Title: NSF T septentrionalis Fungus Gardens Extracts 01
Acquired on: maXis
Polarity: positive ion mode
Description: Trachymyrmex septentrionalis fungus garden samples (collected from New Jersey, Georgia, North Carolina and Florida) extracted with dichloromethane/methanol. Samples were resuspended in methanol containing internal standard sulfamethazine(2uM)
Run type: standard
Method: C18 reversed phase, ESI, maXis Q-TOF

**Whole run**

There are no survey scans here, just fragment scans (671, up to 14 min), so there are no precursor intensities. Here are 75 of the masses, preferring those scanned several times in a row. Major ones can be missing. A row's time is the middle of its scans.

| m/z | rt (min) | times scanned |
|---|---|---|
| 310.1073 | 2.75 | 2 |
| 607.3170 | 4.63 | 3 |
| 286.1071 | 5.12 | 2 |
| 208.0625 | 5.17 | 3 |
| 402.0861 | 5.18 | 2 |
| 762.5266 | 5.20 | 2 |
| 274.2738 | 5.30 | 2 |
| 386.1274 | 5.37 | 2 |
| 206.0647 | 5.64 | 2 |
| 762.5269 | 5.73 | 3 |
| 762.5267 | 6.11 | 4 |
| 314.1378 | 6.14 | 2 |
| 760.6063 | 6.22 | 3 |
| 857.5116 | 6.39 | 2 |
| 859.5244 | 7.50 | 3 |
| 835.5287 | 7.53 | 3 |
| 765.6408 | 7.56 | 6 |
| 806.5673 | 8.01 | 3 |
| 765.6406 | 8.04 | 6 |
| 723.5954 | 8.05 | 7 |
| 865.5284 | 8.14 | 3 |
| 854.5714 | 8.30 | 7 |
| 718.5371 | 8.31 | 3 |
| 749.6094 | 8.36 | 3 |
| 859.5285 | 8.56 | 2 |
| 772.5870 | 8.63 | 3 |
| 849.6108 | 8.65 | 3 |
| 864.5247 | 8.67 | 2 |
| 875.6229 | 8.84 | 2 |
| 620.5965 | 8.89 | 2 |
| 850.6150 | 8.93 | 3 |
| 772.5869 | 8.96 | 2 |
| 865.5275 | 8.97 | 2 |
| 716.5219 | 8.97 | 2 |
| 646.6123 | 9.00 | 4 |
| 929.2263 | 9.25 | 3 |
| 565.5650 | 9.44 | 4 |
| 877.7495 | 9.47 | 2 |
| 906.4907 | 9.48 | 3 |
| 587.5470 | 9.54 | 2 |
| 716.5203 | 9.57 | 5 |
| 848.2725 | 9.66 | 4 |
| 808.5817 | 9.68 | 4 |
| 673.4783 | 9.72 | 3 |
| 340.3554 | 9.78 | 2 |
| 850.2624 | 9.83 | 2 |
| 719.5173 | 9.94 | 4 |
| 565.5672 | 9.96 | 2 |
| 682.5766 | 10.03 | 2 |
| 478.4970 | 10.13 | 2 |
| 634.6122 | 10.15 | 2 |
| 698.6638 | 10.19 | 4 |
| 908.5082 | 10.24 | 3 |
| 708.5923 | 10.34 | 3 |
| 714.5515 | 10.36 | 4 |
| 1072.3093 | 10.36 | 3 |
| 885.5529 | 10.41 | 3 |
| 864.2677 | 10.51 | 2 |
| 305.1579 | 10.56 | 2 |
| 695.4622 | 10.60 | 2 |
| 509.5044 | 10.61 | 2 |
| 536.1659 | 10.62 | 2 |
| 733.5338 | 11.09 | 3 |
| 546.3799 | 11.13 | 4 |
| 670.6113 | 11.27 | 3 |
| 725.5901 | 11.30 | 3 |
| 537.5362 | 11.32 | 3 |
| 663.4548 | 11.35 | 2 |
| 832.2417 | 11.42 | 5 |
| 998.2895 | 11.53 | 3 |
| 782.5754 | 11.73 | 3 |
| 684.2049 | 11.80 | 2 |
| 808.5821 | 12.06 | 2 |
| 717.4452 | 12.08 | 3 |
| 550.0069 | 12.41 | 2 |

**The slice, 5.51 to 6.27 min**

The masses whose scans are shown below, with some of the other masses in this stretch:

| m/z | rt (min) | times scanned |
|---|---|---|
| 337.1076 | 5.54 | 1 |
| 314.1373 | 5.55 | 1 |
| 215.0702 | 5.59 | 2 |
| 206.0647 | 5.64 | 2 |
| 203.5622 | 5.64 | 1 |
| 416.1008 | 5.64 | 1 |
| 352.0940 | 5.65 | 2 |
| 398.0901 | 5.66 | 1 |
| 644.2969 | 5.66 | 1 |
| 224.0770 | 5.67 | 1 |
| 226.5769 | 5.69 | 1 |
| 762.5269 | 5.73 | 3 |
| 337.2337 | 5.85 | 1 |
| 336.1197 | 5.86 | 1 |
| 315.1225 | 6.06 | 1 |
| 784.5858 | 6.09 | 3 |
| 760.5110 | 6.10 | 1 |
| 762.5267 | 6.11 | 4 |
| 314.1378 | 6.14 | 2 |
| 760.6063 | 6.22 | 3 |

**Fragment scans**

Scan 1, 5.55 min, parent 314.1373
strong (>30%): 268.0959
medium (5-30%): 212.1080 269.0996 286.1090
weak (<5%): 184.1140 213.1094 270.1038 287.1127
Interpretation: Likely Coumarin 314, CCOC(=O)c1cc2cc3c4c(c2oc1=O)CCCN4CCC3 (C18H19NO4, [M+H]+). A better scan would help confirm this.
Assigned peaks:
268.0959: C16H14NO3+ loss of C2H6O
Structure candidates for C18H19NO4 [M+H]+, most likely first:
Coumarin 314, CCOC(=O)c1cc2cc3c4c(c2oc1=O)CCCN4CCC3 (0.74)
none of these (0.26)

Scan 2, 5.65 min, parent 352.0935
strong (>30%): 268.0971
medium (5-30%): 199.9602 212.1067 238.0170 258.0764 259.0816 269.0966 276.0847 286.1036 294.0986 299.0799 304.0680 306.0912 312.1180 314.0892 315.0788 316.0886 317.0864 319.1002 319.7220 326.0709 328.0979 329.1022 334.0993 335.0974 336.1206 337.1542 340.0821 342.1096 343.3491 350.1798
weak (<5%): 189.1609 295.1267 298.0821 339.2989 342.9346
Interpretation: Tentatively Coumarin 314, CCOC(=O)c1cc2cc3c4c(c2oc1=O)CCCN4CCC3 (C18H19NO4, [M+K]+). Much of the strong signal is not assigned to this ion.

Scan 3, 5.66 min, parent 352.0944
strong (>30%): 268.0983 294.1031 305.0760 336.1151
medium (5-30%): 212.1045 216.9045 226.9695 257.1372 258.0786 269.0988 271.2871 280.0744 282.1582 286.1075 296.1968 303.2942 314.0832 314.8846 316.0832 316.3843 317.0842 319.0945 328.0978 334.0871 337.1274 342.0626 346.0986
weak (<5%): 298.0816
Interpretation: Ion formula probably C18H19KNO4+. A better scan would help confirm this.

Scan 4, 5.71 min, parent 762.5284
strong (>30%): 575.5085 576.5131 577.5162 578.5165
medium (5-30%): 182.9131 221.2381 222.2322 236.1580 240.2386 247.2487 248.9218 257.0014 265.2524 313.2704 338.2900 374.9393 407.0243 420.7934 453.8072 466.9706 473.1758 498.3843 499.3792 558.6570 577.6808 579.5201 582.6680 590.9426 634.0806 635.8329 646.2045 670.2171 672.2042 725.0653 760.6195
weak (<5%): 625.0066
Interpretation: phosphatidylserine; PS 34:1; C40H76NO10P; [M+H]+. Sum composition; the individual chains are not resolved.
Assigned peaks:
578.5165: C36H68NO4+
577.5162: C37H69O4+
576.5131: C33H71NO4P+
265.2524: C18H33O+

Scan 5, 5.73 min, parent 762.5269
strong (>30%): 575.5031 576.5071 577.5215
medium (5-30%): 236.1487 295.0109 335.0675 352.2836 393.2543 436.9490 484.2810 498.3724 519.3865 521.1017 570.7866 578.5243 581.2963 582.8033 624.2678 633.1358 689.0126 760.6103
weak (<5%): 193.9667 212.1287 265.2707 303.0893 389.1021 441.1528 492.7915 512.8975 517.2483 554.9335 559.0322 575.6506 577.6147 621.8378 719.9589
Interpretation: PS 34:1, C40H76NO10P, [M+H]+; phosphatidylserine by its class-specific fragments.
Assigned peaks:
575.5031: C37H67O4+
498.3724: C28H53NO4P+
393.2543: C23H38O3P+
352.2836: C21H38NO3+
335.0675: C16H16O6P+
236.1487: C10H22NO5+

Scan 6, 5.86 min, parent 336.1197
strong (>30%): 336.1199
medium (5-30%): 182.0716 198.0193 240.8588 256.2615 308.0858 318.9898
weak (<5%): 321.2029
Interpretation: Ion formula probably C18H19NNaO4+. A better scan would help confirm this.

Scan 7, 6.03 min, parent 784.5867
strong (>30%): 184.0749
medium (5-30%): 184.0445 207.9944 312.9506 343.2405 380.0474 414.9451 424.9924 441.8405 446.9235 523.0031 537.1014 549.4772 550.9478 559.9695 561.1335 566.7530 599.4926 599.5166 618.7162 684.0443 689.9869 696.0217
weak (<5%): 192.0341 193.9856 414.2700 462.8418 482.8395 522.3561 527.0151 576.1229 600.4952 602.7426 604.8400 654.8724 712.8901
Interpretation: Ion formula probably C44H83NO8P+.
Assigned peaks:
522.3561: C26H53NO7P+
193.9856: C4H5NO6P+
184.0749: C12H10NO+

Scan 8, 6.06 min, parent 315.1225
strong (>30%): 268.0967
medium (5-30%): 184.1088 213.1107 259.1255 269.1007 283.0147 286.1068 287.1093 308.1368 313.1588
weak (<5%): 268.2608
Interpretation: Ion formula probably C18H19O5+. A better scan would help confirm this. Much of the strong signal is not assigned to this ion.

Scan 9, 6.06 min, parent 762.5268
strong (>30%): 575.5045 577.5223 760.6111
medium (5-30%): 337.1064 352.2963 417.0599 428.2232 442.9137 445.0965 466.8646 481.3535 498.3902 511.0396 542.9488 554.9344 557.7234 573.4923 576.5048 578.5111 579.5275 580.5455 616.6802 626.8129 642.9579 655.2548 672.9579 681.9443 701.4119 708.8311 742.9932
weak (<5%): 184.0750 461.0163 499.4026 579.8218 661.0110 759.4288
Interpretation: phosphatidylserine; PS 34:1; C40H76NO10P; [M+H]+. Only the total of carbons and double bonds is known.
Assigned peaks:
578.5111: C36H68NO4+
575.5045: C37H67O4+
498.3902: C25H57NO6P+
481.3535: C28H49O6+
352.2963: C18H43NO3P+

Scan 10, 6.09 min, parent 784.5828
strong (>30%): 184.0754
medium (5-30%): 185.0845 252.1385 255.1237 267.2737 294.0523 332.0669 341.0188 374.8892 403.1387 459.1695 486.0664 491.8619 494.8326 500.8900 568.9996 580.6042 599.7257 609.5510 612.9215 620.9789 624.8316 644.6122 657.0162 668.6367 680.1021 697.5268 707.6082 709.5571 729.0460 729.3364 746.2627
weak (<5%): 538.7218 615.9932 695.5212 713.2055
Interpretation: Probably PC 36:3, C44H82NO8P, as [M+H]+.
Assigned peaks:
580.6042: C38H78NO2+
294.0523: C13H13NO5P+
255.1237: C13H19O5+
252.1385: C17H18NO+
184.0754: C12H10NO+

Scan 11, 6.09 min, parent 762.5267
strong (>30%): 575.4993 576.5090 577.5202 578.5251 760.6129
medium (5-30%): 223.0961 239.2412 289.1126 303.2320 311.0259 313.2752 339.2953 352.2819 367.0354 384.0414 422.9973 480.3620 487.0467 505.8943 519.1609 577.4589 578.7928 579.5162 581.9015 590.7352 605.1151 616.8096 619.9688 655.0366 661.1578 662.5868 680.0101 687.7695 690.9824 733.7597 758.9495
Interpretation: Lipid: PS 34:1 (C40H76NO10P, [M+H]+).
Assigned peaks:
578.5251: C33H73NO4P+
577.5202: C37H69O4+
576.5090: C33H71NO4P+
480.3620: C28H51NO3P+
303.2320: C20H31O2+
223.0961: C12H15O4+

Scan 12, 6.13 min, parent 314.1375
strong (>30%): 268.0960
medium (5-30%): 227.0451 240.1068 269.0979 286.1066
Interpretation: Likely Coumarin 314, CCOC(=O)c1cc2cc3c4c(c2oc1=O)CCCN4CCC3 or a close isomer (C18H19NO4, [M+H]+). Likely class: Coumarins and derivatives.
Assigned peaks:
286.1066: C16H16NO4+ loss of C2H4
268.0960: C16H14NO3+ loss of C2H6O
Structure candidates for C18H19NO4 [M+H]+, most likely first:
Coumarin 314, CCOC(=O)c1cc2cc3c4c(c2oc1=O)CCCN4CCC3 (0.46)
none of these (0.54)

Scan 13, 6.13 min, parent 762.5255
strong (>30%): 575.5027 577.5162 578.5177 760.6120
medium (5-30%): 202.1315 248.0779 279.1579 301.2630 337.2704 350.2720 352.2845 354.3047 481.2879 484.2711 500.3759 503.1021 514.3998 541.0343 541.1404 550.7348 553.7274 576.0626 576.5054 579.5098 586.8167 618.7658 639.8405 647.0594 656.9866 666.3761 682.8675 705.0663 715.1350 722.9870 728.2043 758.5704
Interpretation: Lipid: PS 34:1 (C40H76NO10P, [M+H]+). Sum composition; the individual chains are not resolved.
Assigned peaks:
579.5098: C33H72O5P+
577.5162: C37H69O4+
575.5027: C37H67O4+
514.3998: C29H57NO4P+
352.2845: C21H38NO3+
279.1579: C16H23O4+

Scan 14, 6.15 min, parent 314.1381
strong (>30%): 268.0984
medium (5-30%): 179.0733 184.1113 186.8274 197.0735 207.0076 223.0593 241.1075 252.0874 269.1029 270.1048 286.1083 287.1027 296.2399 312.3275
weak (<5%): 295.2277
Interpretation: The ion is C18H20NO4+. A better scan would help confirm this.

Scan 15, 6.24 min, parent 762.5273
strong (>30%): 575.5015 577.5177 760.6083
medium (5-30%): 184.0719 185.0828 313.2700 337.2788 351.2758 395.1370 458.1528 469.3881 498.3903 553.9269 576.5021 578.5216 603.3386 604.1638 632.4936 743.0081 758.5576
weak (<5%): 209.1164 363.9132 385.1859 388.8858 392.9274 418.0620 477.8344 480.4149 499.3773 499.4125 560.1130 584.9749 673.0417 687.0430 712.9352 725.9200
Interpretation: PS 34:1, C40H76NO10P, [M+H]+; phosphatidylserine by its class-specific fragments.
Assigned peaks:
577.5177: C37H69O4+
575.5015: C37H67O4+
498.3903: C25H57NO6P+
469.3881: C28H53O5+
209.1164: C12H17O3+

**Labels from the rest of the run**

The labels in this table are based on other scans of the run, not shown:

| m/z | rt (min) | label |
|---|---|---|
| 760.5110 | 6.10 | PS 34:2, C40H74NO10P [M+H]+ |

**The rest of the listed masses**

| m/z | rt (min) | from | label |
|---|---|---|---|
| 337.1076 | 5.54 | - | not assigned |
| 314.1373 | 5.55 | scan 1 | likely Coumarin 314, C18H19NO4 [M+H]+, usually a lab contaminant |
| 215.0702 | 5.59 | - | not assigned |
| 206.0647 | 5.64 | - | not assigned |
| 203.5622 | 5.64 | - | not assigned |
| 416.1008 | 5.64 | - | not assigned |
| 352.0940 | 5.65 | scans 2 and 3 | tentatively Coumarin 314, C18H19NO4 [M+K]+ (the spectrum may be mixed), usually a lab contaminant |
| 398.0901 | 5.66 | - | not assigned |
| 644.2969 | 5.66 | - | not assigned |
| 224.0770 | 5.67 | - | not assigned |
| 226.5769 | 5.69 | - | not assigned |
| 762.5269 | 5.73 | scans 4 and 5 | PS 34:1, C40H76NO10P [M+H]+ |
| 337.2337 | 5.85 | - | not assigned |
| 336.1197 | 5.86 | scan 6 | tentatively C18H19NNaO4+ |
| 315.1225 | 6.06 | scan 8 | tentatively C18H19O5+ (the spectrum may be mixed) |
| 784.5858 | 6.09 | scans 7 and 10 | likely PC 36:3, C44H82NO8P [M+H]+ |
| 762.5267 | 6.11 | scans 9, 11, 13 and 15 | PS 34:1, C40H76NO10P [M+H]+ |
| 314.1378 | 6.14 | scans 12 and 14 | likely Coumarin 314 or an isomer, C18H19NO4 [M+H]+, usually a lab contaminant |
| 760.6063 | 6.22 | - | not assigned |